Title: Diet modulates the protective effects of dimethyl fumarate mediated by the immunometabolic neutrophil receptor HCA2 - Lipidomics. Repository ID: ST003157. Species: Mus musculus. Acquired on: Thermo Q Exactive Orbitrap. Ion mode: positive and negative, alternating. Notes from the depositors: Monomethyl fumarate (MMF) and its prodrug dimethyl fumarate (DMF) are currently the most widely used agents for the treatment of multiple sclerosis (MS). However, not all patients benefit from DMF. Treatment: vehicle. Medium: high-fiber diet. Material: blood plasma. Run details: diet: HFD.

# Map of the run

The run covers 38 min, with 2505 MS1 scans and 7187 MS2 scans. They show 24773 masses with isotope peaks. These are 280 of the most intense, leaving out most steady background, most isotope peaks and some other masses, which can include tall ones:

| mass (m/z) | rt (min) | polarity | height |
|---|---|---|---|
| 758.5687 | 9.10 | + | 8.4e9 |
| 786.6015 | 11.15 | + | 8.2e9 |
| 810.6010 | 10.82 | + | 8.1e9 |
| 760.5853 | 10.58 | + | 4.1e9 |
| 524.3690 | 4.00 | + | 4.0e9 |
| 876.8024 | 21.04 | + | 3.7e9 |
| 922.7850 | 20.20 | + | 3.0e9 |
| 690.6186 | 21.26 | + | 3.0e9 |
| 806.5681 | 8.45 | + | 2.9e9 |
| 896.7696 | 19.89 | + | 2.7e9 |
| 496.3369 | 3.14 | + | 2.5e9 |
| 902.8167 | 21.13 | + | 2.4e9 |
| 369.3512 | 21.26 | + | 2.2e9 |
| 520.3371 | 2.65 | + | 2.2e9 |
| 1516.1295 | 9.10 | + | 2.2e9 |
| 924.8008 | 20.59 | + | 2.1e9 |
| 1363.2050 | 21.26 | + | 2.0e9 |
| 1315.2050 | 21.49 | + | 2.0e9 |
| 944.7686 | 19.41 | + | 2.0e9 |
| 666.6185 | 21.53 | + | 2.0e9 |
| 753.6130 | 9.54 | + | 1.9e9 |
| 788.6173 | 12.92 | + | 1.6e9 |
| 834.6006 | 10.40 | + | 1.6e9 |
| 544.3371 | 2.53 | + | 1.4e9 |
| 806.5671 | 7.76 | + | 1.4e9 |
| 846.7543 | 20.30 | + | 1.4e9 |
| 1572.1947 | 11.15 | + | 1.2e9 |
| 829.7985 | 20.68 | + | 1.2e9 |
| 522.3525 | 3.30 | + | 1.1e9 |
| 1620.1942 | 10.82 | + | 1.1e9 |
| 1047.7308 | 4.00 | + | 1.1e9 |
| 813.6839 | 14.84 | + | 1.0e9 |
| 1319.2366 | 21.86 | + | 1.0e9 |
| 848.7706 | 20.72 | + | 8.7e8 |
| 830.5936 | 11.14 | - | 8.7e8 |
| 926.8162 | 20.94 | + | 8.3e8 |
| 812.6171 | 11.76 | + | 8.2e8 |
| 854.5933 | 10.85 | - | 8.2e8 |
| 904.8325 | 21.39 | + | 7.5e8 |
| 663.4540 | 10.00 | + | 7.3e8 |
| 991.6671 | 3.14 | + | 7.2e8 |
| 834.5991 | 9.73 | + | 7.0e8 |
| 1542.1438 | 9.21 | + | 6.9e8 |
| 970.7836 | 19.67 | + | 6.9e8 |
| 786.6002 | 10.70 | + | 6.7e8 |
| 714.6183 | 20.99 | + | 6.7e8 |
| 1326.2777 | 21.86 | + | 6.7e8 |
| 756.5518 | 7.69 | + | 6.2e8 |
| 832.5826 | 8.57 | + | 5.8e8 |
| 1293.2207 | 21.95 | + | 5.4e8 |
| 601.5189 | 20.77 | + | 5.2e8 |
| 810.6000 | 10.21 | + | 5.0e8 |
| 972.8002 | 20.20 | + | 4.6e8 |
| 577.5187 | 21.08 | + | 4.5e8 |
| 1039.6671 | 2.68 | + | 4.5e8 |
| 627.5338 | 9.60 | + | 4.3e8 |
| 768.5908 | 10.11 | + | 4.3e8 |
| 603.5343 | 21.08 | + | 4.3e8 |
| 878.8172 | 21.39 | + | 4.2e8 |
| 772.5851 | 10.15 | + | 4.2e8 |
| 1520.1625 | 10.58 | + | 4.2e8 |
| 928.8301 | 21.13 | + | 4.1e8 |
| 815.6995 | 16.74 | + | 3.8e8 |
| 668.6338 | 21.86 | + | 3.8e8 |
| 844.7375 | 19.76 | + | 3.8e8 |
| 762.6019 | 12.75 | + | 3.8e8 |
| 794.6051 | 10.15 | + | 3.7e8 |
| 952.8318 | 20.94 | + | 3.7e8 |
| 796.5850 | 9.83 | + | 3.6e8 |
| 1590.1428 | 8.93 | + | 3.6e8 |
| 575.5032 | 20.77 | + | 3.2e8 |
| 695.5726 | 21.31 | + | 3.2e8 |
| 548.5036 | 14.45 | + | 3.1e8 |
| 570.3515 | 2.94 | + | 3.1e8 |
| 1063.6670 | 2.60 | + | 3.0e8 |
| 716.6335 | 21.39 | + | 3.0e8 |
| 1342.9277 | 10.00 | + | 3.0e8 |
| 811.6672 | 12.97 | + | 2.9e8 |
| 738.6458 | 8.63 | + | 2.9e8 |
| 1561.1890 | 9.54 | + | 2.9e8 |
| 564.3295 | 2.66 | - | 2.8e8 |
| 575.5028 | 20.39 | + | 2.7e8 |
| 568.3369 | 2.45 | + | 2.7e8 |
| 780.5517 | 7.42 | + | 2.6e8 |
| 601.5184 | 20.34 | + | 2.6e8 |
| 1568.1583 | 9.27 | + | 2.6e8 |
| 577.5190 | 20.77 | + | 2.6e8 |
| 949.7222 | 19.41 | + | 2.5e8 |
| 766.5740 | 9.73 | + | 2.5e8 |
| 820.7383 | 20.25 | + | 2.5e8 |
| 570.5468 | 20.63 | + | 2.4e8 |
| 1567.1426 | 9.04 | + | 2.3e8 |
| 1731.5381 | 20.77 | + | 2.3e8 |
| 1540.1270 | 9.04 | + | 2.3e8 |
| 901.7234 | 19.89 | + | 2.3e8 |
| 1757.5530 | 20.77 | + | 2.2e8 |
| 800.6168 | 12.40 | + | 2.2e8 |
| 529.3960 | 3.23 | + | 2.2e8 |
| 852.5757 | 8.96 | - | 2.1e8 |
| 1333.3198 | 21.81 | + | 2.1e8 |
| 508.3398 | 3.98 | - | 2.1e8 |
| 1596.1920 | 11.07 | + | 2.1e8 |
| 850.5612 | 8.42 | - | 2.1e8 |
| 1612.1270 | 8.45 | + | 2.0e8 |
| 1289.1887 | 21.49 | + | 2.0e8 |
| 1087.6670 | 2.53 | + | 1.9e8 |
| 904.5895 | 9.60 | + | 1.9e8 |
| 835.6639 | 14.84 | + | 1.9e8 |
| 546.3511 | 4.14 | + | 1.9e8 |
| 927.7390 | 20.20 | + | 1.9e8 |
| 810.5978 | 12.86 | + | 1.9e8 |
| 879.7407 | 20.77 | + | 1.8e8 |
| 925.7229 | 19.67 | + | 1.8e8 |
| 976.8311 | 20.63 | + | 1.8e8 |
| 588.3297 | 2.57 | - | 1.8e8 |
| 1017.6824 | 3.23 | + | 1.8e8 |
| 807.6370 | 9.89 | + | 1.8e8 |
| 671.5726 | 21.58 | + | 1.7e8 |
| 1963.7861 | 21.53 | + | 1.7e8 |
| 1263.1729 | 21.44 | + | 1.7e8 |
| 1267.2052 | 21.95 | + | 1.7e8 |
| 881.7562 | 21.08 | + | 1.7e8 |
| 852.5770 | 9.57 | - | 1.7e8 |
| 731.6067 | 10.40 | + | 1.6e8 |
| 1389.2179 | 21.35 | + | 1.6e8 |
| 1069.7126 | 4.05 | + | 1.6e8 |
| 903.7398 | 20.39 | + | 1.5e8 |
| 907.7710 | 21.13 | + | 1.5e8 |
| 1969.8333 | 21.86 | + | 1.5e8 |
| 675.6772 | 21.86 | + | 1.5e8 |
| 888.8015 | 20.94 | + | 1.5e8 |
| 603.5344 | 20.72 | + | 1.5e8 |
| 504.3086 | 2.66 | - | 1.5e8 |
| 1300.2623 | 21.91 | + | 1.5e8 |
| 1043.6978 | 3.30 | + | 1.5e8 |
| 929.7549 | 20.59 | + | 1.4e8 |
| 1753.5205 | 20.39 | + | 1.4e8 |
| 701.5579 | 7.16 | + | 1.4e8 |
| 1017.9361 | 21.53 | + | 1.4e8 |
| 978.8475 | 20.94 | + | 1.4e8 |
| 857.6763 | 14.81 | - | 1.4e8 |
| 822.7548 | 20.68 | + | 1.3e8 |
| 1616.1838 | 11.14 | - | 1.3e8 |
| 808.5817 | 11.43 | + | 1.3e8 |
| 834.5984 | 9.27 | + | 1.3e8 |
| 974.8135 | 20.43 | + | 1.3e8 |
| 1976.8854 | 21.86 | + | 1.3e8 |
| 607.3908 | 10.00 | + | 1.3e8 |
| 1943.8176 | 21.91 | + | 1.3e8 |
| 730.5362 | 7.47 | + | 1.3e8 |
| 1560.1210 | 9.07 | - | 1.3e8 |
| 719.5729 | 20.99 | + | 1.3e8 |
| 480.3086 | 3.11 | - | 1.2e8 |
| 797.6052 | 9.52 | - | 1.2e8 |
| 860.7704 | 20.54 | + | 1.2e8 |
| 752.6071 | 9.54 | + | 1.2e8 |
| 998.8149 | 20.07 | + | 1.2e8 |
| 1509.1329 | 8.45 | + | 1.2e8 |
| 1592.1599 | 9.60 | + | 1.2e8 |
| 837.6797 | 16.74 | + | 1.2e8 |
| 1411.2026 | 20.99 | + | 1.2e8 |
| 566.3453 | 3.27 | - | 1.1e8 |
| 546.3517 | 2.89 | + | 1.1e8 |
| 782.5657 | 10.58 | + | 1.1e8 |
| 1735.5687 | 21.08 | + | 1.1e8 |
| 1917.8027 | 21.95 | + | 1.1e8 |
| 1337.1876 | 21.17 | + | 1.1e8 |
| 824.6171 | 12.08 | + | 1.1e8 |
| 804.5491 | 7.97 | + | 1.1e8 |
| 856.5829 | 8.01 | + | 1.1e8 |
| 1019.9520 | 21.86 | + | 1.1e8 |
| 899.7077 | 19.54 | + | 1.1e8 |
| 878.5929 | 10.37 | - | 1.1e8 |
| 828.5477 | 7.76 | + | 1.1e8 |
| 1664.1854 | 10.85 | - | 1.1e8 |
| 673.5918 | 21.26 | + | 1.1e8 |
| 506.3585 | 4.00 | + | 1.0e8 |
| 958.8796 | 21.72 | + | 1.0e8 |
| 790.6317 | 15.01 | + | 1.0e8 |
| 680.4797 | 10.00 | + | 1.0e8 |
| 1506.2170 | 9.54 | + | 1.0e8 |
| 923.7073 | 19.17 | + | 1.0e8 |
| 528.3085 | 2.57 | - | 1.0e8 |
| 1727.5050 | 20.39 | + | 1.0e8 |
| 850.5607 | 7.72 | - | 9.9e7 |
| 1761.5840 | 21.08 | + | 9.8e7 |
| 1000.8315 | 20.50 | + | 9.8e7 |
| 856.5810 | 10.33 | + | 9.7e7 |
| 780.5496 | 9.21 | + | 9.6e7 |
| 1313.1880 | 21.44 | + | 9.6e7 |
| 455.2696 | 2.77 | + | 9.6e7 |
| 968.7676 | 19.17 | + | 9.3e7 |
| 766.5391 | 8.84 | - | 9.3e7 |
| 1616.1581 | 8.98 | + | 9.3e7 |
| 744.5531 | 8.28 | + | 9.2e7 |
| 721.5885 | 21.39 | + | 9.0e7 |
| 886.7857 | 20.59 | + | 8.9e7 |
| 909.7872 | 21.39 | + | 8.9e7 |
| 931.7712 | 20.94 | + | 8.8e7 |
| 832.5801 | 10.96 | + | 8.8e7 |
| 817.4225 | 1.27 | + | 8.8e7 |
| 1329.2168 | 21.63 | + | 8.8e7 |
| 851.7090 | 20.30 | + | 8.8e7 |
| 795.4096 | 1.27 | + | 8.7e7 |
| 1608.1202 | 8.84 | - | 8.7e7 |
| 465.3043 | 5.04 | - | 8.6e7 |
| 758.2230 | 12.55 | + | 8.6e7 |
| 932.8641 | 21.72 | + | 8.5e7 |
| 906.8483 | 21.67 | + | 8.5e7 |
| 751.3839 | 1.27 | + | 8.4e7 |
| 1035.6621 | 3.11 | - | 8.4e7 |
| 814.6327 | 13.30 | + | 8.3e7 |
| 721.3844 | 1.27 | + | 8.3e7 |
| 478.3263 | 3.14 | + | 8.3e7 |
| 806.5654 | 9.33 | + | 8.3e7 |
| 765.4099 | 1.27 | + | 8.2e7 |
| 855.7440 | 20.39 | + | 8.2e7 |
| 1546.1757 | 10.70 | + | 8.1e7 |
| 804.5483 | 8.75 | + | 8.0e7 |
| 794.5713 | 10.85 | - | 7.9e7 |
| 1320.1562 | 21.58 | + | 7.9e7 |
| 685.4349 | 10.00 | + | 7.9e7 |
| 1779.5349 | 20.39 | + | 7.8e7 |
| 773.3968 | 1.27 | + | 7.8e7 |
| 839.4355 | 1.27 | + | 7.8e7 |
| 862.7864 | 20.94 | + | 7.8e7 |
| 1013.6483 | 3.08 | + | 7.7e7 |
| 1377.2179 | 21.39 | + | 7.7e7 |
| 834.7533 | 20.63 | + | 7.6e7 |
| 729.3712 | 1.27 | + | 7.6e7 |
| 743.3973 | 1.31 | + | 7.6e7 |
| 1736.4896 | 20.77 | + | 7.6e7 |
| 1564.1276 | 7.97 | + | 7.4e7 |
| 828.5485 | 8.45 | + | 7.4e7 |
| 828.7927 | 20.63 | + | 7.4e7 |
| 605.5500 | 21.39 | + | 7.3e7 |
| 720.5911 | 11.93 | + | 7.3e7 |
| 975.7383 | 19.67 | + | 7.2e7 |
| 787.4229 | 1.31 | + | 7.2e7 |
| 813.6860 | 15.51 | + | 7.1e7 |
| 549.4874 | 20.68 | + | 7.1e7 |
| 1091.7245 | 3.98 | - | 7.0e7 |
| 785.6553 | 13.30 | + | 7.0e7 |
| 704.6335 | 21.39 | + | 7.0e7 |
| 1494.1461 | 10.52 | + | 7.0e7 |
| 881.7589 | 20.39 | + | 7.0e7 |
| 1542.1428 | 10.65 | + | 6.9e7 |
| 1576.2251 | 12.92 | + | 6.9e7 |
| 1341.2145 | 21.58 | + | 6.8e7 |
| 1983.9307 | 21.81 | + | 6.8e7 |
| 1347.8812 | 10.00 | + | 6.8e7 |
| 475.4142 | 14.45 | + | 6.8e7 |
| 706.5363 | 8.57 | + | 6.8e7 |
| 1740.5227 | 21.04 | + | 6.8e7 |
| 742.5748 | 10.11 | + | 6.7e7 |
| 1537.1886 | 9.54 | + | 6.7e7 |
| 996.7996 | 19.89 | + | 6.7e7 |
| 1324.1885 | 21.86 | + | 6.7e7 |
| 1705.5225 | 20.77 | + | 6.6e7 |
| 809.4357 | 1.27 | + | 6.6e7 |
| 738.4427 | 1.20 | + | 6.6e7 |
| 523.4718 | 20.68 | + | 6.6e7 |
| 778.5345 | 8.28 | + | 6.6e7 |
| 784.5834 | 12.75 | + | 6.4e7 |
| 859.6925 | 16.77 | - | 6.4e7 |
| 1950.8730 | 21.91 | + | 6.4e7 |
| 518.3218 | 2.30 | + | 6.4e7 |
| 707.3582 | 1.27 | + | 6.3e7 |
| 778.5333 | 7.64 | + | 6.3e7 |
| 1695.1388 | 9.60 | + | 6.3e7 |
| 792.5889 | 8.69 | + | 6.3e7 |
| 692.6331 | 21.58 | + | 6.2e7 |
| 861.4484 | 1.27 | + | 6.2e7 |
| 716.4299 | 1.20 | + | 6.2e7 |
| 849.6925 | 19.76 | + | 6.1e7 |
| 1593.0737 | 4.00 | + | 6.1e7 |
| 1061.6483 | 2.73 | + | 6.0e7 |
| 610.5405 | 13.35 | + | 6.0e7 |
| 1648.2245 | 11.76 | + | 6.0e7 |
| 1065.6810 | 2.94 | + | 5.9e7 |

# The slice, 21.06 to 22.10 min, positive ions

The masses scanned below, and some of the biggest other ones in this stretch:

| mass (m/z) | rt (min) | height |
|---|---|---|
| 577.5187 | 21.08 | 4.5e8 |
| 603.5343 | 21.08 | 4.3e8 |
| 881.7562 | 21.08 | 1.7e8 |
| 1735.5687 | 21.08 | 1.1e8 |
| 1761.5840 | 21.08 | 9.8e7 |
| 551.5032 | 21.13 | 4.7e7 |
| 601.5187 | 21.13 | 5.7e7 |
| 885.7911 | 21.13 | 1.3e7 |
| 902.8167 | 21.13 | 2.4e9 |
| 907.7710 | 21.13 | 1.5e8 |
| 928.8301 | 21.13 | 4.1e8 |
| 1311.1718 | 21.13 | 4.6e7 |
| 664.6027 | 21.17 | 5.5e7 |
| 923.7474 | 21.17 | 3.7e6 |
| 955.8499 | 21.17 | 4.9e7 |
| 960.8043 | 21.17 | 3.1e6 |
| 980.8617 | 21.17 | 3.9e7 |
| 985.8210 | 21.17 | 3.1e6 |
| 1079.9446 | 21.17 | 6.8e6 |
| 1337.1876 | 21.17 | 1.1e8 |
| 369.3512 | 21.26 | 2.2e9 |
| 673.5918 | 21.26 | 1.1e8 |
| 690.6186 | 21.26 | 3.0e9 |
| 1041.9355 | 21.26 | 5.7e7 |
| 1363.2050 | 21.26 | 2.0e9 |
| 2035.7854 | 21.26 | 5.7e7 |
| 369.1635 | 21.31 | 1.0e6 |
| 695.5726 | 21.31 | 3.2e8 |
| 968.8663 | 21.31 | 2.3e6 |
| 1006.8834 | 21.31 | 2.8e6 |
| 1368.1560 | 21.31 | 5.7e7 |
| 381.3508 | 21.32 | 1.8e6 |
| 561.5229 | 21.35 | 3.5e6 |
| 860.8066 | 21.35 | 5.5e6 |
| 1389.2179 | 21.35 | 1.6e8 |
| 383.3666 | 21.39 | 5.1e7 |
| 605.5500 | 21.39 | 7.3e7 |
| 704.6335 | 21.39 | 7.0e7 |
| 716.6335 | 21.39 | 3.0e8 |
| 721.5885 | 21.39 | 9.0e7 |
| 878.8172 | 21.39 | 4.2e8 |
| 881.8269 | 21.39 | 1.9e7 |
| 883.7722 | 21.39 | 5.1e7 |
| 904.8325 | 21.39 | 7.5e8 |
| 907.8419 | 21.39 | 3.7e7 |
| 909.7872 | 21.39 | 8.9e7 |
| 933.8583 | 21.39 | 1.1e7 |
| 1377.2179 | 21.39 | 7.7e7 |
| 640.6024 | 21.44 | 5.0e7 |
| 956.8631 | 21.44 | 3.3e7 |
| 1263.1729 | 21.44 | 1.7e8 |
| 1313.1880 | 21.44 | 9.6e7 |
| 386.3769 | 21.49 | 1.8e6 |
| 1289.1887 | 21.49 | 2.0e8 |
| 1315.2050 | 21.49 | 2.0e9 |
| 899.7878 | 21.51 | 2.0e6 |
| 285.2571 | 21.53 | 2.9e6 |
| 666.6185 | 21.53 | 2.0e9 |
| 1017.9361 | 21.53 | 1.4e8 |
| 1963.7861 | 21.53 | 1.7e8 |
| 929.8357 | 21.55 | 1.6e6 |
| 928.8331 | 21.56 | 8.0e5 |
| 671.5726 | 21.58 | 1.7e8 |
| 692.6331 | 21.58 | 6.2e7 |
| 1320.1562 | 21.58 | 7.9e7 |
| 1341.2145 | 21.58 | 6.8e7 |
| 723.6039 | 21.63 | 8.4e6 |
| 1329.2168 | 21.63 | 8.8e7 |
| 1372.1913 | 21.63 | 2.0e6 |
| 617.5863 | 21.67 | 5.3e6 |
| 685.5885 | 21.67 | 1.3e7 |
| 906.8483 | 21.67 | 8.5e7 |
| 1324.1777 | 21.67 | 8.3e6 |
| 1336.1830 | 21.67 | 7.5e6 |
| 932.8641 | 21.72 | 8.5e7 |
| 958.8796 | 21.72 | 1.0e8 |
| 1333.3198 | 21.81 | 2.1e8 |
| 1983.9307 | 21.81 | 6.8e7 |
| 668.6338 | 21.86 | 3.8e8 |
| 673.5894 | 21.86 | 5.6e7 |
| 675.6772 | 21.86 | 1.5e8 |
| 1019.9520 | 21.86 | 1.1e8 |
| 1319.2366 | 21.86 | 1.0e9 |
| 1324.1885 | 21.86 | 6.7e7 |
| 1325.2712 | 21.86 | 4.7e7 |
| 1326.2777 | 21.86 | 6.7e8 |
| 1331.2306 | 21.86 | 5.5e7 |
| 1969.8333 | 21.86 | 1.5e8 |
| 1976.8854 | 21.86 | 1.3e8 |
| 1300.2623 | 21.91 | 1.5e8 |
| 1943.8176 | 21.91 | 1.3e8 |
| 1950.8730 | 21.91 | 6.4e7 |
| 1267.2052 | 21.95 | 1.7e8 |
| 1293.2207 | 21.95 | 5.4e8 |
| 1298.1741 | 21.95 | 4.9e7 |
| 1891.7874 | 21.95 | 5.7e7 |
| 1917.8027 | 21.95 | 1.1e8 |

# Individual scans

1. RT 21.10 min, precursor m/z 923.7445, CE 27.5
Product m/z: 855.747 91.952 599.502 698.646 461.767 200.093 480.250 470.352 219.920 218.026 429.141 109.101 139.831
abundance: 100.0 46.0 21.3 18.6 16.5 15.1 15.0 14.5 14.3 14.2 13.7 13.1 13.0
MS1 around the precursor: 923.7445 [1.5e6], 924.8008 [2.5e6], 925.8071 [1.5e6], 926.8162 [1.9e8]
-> Best ion formula, uncertain: C57H104KO6+.
Fragment ions:
109.101 = C8H13+
599.502 = C39H67O4+
855.747 = C55H99O6+ loss of C2H5K

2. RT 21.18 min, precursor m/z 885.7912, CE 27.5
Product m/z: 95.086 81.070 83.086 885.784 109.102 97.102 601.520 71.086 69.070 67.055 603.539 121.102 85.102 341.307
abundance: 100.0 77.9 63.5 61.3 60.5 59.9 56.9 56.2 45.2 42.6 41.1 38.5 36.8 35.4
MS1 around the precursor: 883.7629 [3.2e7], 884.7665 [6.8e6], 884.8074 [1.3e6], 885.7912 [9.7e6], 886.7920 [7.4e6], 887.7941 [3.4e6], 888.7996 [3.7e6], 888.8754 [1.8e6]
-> Elutes with scan 1, and the two masses fit one molecule, C57H104O6, as [M+K]+ there and [M+H]+ here. C57H104O6, [M+H]+: TG 54:3 or an isomer (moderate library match). Belongs to triacylglycerol.
Fragment ions:
67.055 = C5H7+
69.070 = C5H9+
81.070 = C6H9+
83.086 = C6H11+
95.086 = C7H11+
97.102 = C7H13+
109.102 = C8H13+
121.102 = C9H13+
603.539 = C39H71O4+
885.784 = C57H105O6+ (precursor)

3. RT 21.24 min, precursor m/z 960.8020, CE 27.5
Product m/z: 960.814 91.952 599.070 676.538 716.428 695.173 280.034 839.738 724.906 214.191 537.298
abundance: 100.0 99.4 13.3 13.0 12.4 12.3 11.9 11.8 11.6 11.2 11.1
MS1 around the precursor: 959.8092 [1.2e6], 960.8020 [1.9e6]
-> Best ion formula, uncertain: C61H108NaO6+. The selected precursor is its M+1 isotope peak.

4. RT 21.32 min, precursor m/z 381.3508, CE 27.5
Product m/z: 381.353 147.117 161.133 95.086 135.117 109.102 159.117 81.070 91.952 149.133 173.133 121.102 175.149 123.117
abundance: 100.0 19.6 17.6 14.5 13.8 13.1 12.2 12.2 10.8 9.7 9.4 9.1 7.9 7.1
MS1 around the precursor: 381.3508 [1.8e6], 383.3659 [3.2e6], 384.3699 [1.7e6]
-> Composition C28H45+; not identified further. Likely class: Steroids and steroid derivatives.
Fragment ions:
81.070 = C6H9+
95.086 = C7H11+
109.102 = C8H13+
121.102 = C9H13+
123.117 = C9H15+
135.117 = C10H15+
147.117 = C11H15+
149.133 = C11H17+
159.117 = C12H15+
161.133 = C12H17+
173.133 = C13H17+
175.149 = C13H19+
381.353 = C28H45+ (precursor)
Chance of each structure:
0.07 24-Methylenecholesterol, C=C(CCC(C)C1CCC2C3CC=C4CC(O)CCC4(C)C3CCC12C)C(C)C as [M+H-H2O]+
0.04 CC(CC1=CCCCC1)C1CCC2C3CC=C4CCCCC4(C)C3CCC12C as [M+H]+
0.03 CC(C=CC(C)C(C)C)=C1CCC2C3CC=C4CCCCC4(C)C3CCC12C as [M+H]+
0.03 CCC(C)(O)CCCC(C)C1CCC2C3CC=C4CC(O)CCC4(C)C3CCC12C as [M+H-2H2O]+
0.83 none of these

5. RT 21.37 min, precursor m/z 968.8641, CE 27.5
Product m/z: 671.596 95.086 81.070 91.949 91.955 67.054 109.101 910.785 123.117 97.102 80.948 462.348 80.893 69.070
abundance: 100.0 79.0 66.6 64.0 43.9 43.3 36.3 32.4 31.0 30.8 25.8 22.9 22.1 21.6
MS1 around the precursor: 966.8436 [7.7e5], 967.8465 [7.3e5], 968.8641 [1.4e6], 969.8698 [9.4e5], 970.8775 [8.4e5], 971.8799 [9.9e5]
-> Composition C62H114NO6+; not identified further. Likely class: Glycerolipids.
Fragment ions:
67.054 = C5H7+
69.070 = C5H9+
81.070 = C6H9+
95.086 = C7H11+
97.102 = C7H13+
109.101 = C8H13+
123.117 = C9H15+
462.348 = C32H46O2+•
671.596 = C44H79O4+
910.785 = C58H104NO6+ loss of C4H10

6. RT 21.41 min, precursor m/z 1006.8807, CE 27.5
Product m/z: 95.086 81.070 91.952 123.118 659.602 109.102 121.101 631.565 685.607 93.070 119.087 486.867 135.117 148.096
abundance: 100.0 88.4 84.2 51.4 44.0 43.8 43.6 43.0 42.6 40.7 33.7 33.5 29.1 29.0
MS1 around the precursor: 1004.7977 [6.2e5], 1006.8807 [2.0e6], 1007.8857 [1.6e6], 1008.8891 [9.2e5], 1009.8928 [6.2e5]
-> Composition C65H116NO6+; not identified further. Likely class: Glycerolipids.
Fragment ions:
81.070 = C6H9+
93.070 = C7H9+
95.086 = C7H11+
109.102 = C8H13+
119.087 = C9H11+
121.101 = C9H13+
123.118 = C9H15+
135.117 = C10H15+
631.565 = C41H75O4+
685.607 = C44H79NO4+•

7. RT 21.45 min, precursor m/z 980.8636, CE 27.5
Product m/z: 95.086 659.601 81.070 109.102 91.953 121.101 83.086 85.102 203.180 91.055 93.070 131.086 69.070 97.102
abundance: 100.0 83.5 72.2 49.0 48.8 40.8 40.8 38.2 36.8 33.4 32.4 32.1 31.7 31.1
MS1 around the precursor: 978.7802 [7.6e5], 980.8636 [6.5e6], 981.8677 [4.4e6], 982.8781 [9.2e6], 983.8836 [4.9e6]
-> Best ion formula, uncertain: C63H114NO6+.
Fragment ions:
69.070 = C5H9+
81.070 = C6H9+
83.086 = C6H11+
85.102 = C6H13+
91.055 = C7H7+
93.070 = C7H9+
95.086 = C7H11+
97.102 = C7H13+
109.102 = C8H13+
121.101 = C9H13+
131.086 = C10H11+
203.180 = C15H23+
659.601 = C43H79O4+

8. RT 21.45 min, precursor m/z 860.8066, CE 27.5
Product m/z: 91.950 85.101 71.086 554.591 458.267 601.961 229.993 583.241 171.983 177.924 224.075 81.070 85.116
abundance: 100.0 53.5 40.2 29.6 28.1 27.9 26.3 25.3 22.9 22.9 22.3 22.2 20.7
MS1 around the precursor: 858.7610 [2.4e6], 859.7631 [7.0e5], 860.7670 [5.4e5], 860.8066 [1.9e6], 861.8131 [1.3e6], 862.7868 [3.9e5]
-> Best ion formula, uncertain: C55H106NO5+. A better scan would help confirm this. Much of the strong signal is not assigned to this ion.

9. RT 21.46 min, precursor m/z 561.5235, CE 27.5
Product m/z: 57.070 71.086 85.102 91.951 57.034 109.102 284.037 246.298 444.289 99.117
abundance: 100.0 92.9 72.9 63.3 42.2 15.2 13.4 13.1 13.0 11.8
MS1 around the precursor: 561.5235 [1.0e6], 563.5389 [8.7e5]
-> Best ion formula, uncertain: C37H69O3+. Another ion of the same compound would help confirm this.
Fragment ions:
57.034 = C3H5O+
57.070 = C4H9+
71.086 = C5H11+
85.102 = C6H13+
99.117 = C7H15+
109.102 = C8H13+

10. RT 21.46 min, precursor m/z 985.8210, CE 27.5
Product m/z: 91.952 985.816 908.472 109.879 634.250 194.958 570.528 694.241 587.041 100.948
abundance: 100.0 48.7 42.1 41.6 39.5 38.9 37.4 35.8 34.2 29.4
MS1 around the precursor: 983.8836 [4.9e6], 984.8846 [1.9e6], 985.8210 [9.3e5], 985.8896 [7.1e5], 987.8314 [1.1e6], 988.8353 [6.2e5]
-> Composition C63H110NaO6+; not identified further. Another ion of the same compound would help confirm this. Much of the strong signal is not assigned to this ion.

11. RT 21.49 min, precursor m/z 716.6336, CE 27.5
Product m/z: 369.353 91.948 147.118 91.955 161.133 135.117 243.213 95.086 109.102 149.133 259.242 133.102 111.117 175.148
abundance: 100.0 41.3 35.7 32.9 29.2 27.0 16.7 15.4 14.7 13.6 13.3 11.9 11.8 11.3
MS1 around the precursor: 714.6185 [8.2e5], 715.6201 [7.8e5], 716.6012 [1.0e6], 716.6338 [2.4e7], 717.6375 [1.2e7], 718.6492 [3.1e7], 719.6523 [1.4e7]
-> Level 3: CE 22:5 | C49H78O2 | [M+NH4]+.
Fragment ions:
95.086 = C7H11+
109.102 = C8H13+
111.117 = C8H15+
133.102 = C10H13+
135.117 = C10H15+
147.118 = C11H15+
149.133 = C11H17+
161.133 = C12H17+
175.148 = C13H19+
243.213 = C18H27+
259.242 = C19H31+
369.353 = C27H45+

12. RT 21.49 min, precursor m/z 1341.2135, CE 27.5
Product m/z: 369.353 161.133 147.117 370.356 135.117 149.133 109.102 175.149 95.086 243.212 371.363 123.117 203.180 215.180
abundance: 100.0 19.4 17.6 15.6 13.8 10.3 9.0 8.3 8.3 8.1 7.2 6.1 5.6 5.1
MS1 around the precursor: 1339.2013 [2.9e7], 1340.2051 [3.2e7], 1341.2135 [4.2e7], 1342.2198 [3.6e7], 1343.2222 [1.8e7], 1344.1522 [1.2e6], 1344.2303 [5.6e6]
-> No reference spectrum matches. No formula scored well. Small ions: 161.133 C12H17+, 149.133 C11H17+, 147.117 C11H15+, 135.117 C10H15+, 123.117 C9H15+, 109.102 C8H13+, 95.086 C7H11+.

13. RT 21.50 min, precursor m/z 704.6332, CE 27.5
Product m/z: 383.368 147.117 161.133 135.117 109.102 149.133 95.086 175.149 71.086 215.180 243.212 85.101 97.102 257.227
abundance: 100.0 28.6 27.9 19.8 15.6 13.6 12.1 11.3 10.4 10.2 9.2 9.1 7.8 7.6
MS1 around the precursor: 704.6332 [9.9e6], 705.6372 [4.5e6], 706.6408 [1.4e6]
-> Likely formula C48H78O2 ([M+NH4]+, ion C48H82NO2+). Likely class: Steroids and steroid derivatives.
Fragment ions:
71.086 = C5H11+
85.101 = C6H13+
95.086 = C7H11+
97.102 = C7H13+
109.102 = C8H13+
135.117 = C10H15+
147.117 = C11H15+
149.133 = C11H17+
161.133 = C12H17+
175.149 = C13H19+
215.180 = C16H23+
243.212 = C18H27+
257.227 = C19H29+
383.368 = C28H47+
Chance of each structure for C48H78O2 [M+NH4]+:
0.11 CCCCCC=CCC=CCC=CCCCCCCC(=O)OC1CCC2(C)C(=CCC3C2CCC2(C)C(C(C)C=CC(C)C(C)C)CCC32)C1
0.04 CCC=CCC=CCC=CCC=CCCCCCC(=O)OC1CCC2(C)C(=CCC3C2CCC2(C)C(C(C)CCC(CC)C(C)C)CCC32)C1
0.85 none of these

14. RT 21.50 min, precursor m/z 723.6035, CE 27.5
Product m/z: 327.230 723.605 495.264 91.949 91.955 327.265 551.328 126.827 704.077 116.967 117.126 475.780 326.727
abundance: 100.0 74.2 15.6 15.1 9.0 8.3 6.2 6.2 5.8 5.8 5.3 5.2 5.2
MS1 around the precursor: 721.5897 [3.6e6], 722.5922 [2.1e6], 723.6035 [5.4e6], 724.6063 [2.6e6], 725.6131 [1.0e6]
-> Likely SE 29:1/20:4, CCC=CCC=CCC=CCC=CCCCCCCC(=O)OC1CCC2(C)C(=CCC3C2CCC2(C)C(C(C)CCC(CC)C(C)C)CCC32)C1 or a close isomer (C49H80O2, [M+Na]+).
Fragment ions:
327.230 = C20H32NaO2+
327.265 = C21H36NaO+
723.605 = C49H80NaO2+ (precursor)

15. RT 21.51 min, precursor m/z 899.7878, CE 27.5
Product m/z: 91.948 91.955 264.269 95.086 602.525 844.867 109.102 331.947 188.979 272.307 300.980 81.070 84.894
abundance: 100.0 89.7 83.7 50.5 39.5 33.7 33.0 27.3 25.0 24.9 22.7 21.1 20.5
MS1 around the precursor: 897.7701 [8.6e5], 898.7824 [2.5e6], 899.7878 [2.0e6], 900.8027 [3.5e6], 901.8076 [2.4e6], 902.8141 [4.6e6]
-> Composition C57H104NO6+; not identified further. The selected precursor is its M+1 isotope peak.

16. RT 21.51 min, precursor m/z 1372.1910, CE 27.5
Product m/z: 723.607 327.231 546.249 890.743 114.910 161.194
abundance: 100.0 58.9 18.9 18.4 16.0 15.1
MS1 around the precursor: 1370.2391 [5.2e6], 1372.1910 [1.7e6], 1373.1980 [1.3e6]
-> Best ion formula, uncertain: C94H156NaO4+. Another ion of the same compound would help confirm this. Much of the strong signal is not assigned to this ion.

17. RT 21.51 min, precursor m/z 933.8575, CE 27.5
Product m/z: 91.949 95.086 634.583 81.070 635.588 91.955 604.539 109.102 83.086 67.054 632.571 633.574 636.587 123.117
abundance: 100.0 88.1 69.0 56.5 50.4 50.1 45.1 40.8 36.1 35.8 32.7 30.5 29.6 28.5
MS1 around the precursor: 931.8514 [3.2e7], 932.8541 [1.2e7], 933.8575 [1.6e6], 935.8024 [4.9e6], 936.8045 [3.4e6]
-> Composition C58H113N2O6+; not identified further. Another ion of the same compound would help confirm this.
Fragment ions:
67.054 = C5H7+
81.070 = C6H9+
83.086 = C6H11+
95.086 = C7H11+
109.102 = C8H13+
123.117 = C9H15+
633.574 = C40H75NO4+•
634.583 = C40H76NO4+

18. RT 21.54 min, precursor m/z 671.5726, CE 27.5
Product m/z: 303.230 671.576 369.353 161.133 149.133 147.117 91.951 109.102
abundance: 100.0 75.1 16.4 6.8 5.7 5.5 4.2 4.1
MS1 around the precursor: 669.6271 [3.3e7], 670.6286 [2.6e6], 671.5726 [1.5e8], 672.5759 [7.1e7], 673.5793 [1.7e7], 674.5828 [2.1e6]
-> A weak lead: CE 18:2, C45H76O2, [M+Na]+.
Fragment ions:
109.102 = C8H13+
147.117 = C11H15+
149.133 = C11H17+
161.133 = C12H17+
303.230 = C18H32NaO2+
671.576 = C45H76NaO2+ (precursor)

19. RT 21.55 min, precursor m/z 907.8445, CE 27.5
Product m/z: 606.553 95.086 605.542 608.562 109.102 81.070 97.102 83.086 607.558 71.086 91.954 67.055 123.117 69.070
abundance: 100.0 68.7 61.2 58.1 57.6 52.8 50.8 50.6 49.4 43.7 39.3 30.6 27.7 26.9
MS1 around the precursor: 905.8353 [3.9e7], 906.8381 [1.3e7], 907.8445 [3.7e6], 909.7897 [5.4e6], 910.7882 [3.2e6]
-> Best ion formula, uncertain: C56H111N2O6+. Another ion of the same compound would help confirm this.
Fragment ions:
67.055 = C5H7+
69.070 = C5H9+
71.086 = C5H11+
81.070 = C6H9+
83.086 = C6H11+
95.086 = C7H11+
97.102 = C7H13+
109.102 = C8H13+
123.117 = C9H15+
605.542 = C38H71NO4+•
608.562 = C38H74NO4+

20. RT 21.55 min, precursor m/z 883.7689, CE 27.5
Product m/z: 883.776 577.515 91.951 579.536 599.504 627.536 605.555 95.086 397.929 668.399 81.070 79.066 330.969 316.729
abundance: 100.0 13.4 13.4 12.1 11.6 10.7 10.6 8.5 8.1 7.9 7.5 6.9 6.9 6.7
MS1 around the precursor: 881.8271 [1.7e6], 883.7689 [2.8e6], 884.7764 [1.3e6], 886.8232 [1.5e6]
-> Likely formula C55H104O6 ([M+Na]+, ion C55H104NaO6+). Likely class: Glycerolipids. A better scan would help confirm this.
Fragment ions:
81.070 = C6H9+
95.086 = C7H11+
577.515 = C35H70NaO4+
599.504 = C37H68NaO4+
605.555 = C39H73O4+
627.536 = C39H72NaO4+
883.776 = C55H104NaO6+ (precursor)

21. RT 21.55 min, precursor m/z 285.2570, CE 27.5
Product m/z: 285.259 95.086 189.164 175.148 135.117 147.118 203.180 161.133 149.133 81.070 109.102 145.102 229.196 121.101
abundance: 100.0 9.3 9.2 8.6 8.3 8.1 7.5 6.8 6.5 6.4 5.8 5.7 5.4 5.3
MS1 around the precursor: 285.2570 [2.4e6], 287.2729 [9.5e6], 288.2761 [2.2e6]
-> Tentatively pregnanediol, CC(O)C1CCC2C3CCC4CC(O)CCC4(C)C3CCC12C (C21H36O2, [M+H-2H2O]+).
Fragment ions:
81.070 = C6H9+
95.086 = C7H11+
109.102 = C8H13+
121.101 = C9H13+
135.117 = C10H15+
145.102 = C11H13+
147.118 = C11H15+
149.133 = C11H17+
161.133 = C12H17+
175.148 = C13H19+
189.164 = C14H21+ loss of C7H12
203.180 = C15H23+ loss of C6H10
229.196 = C17H25+ loss of C4H8
285.259 = C21H33+ (precursor)
Chance of each structure for C21H36O2 [M+H-2H2O]+:
0.52 pregnanediol, CC(O)C1CCC2C3CCC4CC(O)CCC4(C)C3CCC12C
0.48 none of these

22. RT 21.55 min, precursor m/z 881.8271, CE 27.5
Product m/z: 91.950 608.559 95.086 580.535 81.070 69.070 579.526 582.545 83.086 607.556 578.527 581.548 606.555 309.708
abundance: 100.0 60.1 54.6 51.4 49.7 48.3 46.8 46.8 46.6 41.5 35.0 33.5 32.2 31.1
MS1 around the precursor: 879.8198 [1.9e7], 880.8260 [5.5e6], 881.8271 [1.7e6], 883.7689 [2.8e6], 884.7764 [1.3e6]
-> Best ion formula, uncertain: C54H109N2O6+. Another ion of the same compound would help confirm this.
Fragment ions:
69.070 = C5H9+
81.070 = C6H9+
83.086 = C6H11+
95.086 = C7H11+
580.535 = C36H70NO4+
582.545 = C36H72NO4+
608.559 = C38H74NO4+

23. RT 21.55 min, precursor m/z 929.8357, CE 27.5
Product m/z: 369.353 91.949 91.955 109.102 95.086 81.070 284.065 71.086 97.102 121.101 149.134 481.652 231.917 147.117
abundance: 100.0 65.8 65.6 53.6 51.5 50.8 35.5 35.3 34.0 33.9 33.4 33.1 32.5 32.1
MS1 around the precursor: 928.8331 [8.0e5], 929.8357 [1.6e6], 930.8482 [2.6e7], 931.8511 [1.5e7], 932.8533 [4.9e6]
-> Best ion formula, uncertain: C59H110NO6+.

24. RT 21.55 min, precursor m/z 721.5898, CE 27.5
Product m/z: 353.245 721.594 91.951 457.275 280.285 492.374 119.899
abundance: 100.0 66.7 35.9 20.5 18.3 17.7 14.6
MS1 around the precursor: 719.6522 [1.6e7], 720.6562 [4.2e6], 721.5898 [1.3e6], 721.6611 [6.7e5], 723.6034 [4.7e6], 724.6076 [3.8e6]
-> Comes out with scan 11, and the two masses fit one molecule, C49H78O2, as [M+NH4]+ there and [M+Na]+ here. Probably CE 22:5, C49H78O2, as [M+Na]+. Another ion of the same compound would help confirm this.
Fragment ions:
353.245 = C22H34NaO2+
721.594 = C49H78NaO2+ (precursor)

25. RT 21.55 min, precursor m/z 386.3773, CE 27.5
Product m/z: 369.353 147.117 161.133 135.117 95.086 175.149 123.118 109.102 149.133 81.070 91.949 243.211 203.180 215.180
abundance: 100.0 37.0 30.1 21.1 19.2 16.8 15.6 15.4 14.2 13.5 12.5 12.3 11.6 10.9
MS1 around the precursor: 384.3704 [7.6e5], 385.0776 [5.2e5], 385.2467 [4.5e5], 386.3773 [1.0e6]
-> Composition C27H48N+; not identified further. Likely class: Steroids and steroid derivatives.
Fragment ions:
81.070 = C6H9+
95.086 = C7H11+
109.102 = C8H13+
123.118 = C9H15+
135.117 = C10H15+
147.117 = C11H15+
149.133 = C11H17+
161.133 = C12H17+
175.149 = C13H19+
203.180 = C15H23+
215.180 = C16H23+
243.211 = C18H27+
369.353 = C27H45+ loss of NH3

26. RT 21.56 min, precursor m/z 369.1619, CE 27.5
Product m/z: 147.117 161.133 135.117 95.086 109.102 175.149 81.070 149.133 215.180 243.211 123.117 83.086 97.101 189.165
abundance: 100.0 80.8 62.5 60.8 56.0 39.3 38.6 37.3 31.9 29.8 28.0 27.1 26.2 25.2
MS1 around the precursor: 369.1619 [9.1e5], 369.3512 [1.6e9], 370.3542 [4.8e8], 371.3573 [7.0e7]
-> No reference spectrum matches. Candidate ion formulas, none certain: C23H26ClO2+ 0.12. Small ions: 161.133 C12H17+, 149.133 C11H17+, 147.117 C11H15+, 135.117 C10H15+, 123.117 C9H15+, 109.102 C8H13+, 97.101 C7H13+, 95.086 C7H11+, 83.086 C6H11+, 81.070 C6H9+. The spectrum may be mixed.

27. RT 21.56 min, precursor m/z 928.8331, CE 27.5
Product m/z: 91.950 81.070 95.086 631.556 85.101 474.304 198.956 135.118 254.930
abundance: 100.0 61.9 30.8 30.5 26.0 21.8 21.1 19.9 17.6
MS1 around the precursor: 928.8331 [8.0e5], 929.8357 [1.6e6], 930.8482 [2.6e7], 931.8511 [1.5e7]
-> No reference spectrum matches. No formula scored well. Small ions: 135.118 C10H15+, 95.086 C7H11+, 85.101 C6H13+, 81.070 C6H9+.

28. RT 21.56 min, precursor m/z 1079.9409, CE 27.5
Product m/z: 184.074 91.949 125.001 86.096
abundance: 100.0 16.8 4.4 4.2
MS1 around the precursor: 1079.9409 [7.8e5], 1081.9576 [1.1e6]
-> Best ion formula, uncertain: C65H128N2O7P+.
Fragment ions:
86.096 = C5H12N+
125.001 = C2H6O4P+
184.074 = C5H15NO4P+

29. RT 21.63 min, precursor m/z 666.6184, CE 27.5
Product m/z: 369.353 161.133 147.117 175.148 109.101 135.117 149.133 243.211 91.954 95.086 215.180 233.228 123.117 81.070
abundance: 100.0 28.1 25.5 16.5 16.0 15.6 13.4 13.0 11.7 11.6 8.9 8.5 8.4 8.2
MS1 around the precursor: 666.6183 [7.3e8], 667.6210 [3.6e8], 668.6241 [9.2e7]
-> Comes out with scan 18, and together they fit one molecule, C45H76O2, as [M+Na]+ there and [M+NH4]+ here. Level 3: CE 18:2 | C45H76O2 | [M+NH4]+. Double-bond position and branching are not determined.
Fragment ions:
81.070 = C6H9+
95.086 = C7H11+
109.101 = C8H13+
123.117 = C9H15+
135.117 = C10H15+
147.117 = C11H15+
149.133 = C11H17+
161.133 = C12H17+
175.148 = C13H19+
215.180 = C16H23+
233.228 = C17H29+
243.211 = C18H27+
369.353 = C27H45+

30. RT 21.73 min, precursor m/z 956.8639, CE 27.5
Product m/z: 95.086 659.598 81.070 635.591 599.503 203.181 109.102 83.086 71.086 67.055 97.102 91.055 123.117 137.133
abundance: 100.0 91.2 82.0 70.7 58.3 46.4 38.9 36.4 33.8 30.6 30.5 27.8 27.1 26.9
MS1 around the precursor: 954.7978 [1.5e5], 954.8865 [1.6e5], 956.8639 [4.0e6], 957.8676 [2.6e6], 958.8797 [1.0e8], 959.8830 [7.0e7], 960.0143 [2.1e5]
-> Composition C61H114NO6+; not identified further. Likely class: Glycerolipids.
Fragment ions:
67.055 = C5H7+
71.086 = C5H11+
81.070 = C6H9+
83.086 = C6H11+
91.055 = C7H7+
95.086 = C7H11+
97.102 = C7H13+
109.102 = C8H13+
123.117 = C9H15+
137.133 = C10H17+
203.181 = C15H23+
599.503 = C39H67O4+
659.598 = C43H79O4+

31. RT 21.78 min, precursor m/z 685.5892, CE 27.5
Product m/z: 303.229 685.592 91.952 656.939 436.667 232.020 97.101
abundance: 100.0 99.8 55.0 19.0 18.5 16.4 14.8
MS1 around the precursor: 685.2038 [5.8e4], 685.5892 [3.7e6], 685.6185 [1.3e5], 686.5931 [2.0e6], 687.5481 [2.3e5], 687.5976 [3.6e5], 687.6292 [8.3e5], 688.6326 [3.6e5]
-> Likely formula C46H78O2 ([M+Na]+, ion C46H78NaO2+). Likely class: Steroids and steroid derivatives. A better scan would help confirm this.
Fragment ions:
97.101 = C7H13+
303.229 = C18H32NaO2+
685.592 = C46H78NaO2+ (precursor)

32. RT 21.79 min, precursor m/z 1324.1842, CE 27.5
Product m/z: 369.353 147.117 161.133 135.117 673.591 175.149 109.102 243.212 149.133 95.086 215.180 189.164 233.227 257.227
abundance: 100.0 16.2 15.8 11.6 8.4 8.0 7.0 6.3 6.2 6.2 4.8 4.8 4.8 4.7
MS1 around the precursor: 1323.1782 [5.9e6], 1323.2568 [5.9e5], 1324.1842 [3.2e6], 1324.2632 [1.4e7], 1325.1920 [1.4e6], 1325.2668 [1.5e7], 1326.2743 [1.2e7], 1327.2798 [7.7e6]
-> A weak lead: CE 18:1, C45H78O2, [2M+Na]+. Another ion of the same compound would help confirm this. The spectrum may be mixed.
Fragment ions:
95.086 = C7H11+
109.102 = C8H13+
135.117 = C10H15+
147.117 = C11H15+
149.133 = C11H17+
161.133 = C12H17+
175.149 = C13H19+
189.164 = C14H21+
215.180 = C16H23+
233.227 = C17H29+
243.212 = C18H27+
257.227 = C19H29+

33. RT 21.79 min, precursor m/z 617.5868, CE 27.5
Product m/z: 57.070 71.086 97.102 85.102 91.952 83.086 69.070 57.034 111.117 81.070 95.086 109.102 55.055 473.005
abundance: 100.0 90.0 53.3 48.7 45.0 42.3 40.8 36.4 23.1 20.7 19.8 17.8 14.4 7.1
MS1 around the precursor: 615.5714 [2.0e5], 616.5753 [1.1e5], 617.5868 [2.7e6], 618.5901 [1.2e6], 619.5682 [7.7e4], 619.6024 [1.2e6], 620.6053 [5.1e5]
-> Best ion formula, uncertain: C41H77O3+.
Fragment ions:
55.055 = C4H7+
57.034 = C3H5O+
57.070 = C4H9+
69.070 = C5H9+
71.086 = C5H11+
81.070 = C6H9+
83.086 = C6H11+
85.102 = C6H13+
95.086 = C7H11+
97.102 = C7H13+
109.102 = C8H13+
111.117 = C8H15+
Chance of each structure for C41H76O3 [M+H]+:
0.04 CC(C)CCCCCCCCCCCCCCCOCC(CO)OCCCCCCCCC1CCC2C(C1)C1C3CCC3C21 (in silico)
0.03 CC(C)CCCCCCCCCCCCCCCOCC(CO)OCCCCCCCCC1CCC2C3C=CCCC3C2C1 (in silico)
0.03 CCCCCCCCCCCCCCCCCCOCC(CO)OCCCCCCCCC1CCC2C(C1)C1C3CCC3C21 (in silico)
0.90 none of these

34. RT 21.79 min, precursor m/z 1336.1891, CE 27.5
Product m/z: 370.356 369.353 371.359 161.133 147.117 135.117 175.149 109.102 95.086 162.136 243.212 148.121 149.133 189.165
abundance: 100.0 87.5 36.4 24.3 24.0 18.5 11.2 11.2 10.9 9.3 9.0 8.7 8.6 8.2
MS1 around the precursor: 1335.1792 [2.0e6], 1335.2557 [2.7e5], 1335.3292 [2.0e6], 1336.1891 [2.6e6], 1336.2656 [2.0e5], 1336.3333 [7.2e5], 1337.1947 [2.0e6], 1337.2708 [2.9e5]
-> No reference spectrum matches. No formula scored well. Small ions: 161.133 C12H17+, 149.133 C11H17+, 147.117 C11H15+, 135.117 C10H15+, 109.102 C8H13+, 95.086 C7H11+.

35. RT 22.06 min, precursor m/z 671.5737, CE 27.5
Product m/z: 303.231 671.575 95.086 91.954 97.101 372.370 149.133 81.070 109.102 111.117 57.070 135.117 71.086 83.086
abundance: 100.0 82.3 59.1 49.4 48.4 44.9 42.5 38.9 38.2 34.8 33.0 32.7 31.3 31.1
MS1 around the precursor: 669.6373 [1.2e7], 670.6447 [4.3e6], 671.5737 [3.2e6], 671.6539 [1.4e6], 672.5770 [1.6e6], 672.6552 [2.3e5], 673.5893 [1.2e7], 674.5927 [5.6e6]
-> This mass peaks at the same time as that of scan 29, and the two masses fit one molecule, C45H76O2, as [M+NH4]+ there and [M+Na]+ here. [M+Na]+ of CE 18:2, C45H76O2. Another ion of the same compound would help confirm this.
Fragment ions:
57.070 = C4H9+
71.086 = C5H11+
81.070 = C6H9+
83.086 = C6H11+
95.086 = C7H11+
97.101 = C7H13+
109.102 = C8H13+
111.117 = C8H15+
135.117 = C10H15+
149.133 = C11H17+
671.575 = C45H76NaO2+ (precursor)

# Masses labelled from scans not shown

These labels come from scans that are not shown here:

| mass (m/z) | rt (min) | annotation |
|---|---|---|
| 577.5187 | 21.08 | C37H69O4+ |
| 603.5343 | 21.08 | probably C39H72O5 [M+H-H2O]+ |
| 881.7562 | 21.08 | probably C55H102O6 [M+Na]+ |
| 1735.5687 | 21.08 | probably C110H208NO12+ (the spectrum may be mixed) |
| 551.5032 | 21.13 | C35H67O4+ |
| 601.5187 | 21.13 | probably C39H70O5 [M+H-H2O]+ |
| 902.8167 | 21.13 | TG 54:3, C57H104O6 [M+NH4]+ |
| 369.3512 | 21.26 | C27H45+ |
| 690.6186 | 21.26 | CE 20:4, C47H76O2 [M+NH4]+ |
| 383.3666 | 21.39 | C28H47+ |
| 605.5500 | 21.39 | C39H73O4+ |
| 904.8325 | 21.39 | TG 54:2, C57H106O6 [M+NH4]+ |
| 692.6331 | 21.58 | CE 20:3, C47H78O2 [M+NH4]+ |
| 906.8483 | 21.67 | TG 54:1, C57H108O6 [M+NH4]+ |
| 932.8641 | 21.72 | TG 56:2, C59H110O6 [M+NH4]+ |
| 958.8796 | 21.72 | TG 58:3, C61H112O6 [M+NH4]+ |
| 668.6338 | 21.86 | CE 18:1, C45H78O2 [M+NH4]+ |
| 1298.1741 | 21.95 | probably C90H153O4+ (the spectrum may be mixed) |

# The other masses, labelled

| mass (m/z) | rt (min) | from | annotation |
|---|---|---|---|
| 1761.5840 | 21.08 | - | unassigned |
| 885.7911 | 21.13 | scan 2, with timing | probably [M+H]+ of the molecule that gives 902.8167 (TG 54:3) |
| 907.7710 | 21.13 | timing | probably [M+Na]+ of the molecule that gives 902.8167 (TG 54:3) |
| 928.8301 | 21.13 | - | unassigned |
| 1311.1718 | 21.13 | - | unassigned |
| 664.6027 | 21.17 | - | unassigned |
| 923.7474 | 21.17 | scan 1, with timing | probably [M+K]+ of the molecule that gives 902.8167 (TG 54:3) |
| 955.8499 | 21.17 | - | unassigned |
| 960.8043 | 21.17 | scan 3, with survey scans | probably an isotope peak of 959.8013 |
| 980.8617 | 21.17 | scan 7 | tentatively C63H114NO6+ |
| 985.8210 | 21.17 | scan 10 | probably C63H110NaO6+ (the spectrum may be mixed) |
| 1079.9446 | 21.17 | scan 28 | tentatively C65H128N2O7P+ |
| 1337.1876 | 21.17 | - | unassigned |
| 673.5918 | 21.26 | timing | probably [M+H]+ of the molecule that gives 690.6186 (CE 20:4) |
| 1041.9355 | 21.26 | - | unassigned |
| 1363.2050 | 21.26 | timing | probably [2M+NH4]+ of the molecule that gives 690.6186 (CE 20:4) |
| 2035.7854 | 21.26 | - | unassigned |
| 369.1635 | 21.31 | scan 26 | unassigned |
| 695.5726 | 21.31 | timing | probably [M+Na]+ of the molecule that gives 690.6186 (CE 20:4) |
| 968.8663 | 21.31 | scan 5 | C62H114NO6+ |
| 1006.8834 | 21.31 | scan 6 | C65H116NO6+ |
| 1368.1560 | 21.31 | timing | probably [2M+Na]+ of the molecule that gives 690.6186 (CE 20:4) |
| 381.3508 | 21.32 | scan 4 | C28H45+ |
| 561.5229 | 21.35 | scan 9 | tentatively C37H69O3+ |
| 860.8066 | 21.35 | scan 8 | tentatively C55H106NO5+ (the spectrum may be mixed) |
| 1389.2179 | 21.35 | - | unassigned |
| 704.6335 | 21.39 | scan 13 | probably C48H78O2 [M+NH4]+ |
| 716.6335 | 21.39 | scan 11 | CE 22:5, C49H78O2 [M+NH4]+ |
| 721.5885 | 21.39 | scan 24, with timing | probably [M+Na]+ of the molecule that gives 716.6335 (CE 22:5) |
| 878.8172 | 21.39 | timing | probably [M+NH4]+ of the molecule that gives 883.7722 (C55H104O6) |
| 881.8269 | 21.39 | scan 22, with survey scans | probably an isotope peak of 878.8172, and not the ion that its scan alone suggests |
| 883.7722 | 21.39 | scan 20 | probably C55H104O6 [M+Na]+ |
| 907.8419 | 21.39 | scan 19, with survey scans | probably an isotope peak of 904.8325, and not the ion that its scan alone suggests |
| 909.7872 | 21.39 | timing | probably [M+Na]+ of the molecule that gives 904.8325 (TG 54:2) |
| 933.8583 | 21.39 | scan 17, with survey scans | probably an isotope peak of 930.8477, and not the ion that its scan alone suggests |
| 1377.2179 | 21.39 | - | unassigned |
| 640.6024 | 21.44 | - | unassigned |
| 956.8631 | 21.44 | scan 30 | C61H114NO6+ |
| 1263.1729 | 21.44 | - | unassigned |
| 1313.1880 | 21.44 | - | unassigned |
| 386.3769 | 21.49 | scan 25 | C27H48N+ |
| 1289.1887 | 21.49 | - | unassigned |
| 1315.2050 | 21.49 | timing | probably [2M+NH4]+ of the molecule that gives 666.6185 (CE 18:2) |
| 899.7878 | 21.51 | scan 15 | perhaps an isotope peak of C57H104NO6+ |
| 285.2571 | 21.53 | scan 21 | tentatively pregnanediol, C21H36O2 [M+H-2H2O]+ |
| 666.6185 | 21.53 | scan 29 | CE 18:2, C45H76O2 [M+NH4]+ |
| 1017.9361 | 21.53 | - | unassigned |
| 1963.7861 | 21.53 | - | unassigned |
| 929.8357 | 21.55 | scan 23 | perhaps an isotope peak of C59H110NO6+ |
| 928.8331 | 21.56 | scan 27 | unassigned |
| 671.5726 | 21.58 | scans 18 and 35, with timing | probably [M+Na]+ of the molecule that gives 666.6185 (CE 18:2) |
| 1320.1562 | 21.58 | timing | probably [2M+Na]+ of the molecule that gives 666.6185 (CE 18:2) |
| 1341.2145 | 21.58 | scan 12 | unassigned |
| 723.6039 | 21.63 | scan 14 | likely SE 29:1/20:4 or an isomer, C49H80O2 [M+Na]+ |
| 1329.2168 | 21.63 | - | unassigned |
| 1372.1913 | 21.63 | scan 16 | tentatively C94H156NaO4+ (the spectrum may be mixed) |
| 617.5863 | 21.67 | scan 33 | tentatively C41H77O3+ |
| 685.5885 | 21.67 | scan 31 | probably C46H78O2 [M+Na]+ |
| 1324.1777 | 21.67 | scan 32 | tentatively CE 18:1, C45H78O2 [2M+Na]+ (the spectrum may be mixed) |
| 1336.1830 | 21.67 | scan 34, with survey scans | probably an isotope peak of 1334.1722 |
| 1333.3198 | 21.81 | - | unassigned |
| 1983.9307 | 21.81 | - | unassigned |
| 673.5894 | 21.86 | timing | probably [M+Na]+ of the molecule that gives 668.6338 (CE 18:1) |
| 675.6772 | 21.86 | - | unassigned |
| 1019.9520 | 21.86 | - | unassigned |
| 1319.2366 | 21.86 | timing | probably [2M+NH4]+ of the molecule that gives 668.6338 (CE 18:1) |
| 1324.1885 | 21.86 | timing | probably [2M+Na]+ of the molecule that gives 668.6338 (CE 18:1) |
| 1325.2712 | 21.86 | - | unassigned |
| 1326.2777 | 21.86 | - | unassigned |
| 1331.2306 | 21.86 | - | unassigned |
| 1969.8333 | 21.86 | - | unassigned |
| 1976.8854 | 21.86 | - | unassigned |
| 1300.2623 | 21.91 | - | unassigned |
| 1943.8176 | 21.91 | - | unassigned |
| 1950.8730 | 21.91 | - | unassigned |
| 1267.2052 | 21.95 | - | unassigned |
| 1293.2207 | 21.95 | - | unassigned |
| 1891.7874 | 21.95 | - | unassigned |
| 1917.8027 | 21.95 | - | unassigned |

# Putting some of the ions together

- At 21.13 min, 4 masses probably come from one molecule, TG 54:3 (C57H104O6): 902.8167 [M+NH4]+, 885.7911 [M+H]+, 907.7710 [M+Na]+ and 923.7474 [M+K]+.
- At 21.26 min, 5 masses probably come from one molecule, CE 20:4 (C47H76O2): 690.6186 [M+NH4]+, 673.5918 [M+H]+, 695.5726 [M+Na]+, 1368.1560 [2M+Na]+ and 1363.2050 [2M+NH4]+.
- At 21.39 min, 2 masses probably come from one molecule, CE 22:5 (C49H78O2): 716.6335 [M+NH4]+ and 721.5885 [M+Na]+.
- At 21.39 min, 2 masses probably come from one molecule, TG 54:2 (C57H106O6): 904.8325 [M+NH4]+ and 909.7872 [M+Na]+.
- At 21.39 min, 2 masses probably come from one molecule, C55H104O6: 883.7722 [M+Na]+ and 878.8172 [M+NH4]+.
- At 21.53 min, 4 masses probably come from one molecule, CE 18:2 (C45H76O2): 666.6185 [M+NH4]+, 671.5726 [M+Na]+, 1320.1562 [2M+Na]+ and 1315.2050 [2M+NH4]+.
- At 21.86 min, 4 masses probably come from one molecule, CE 18:1 (C45H78O2): 668.6338 [M+NH4]+, 673.5894 [M+Na]+, 1324.1885 [2M+Na]+ and 1319.2366 [2M+NH4]+.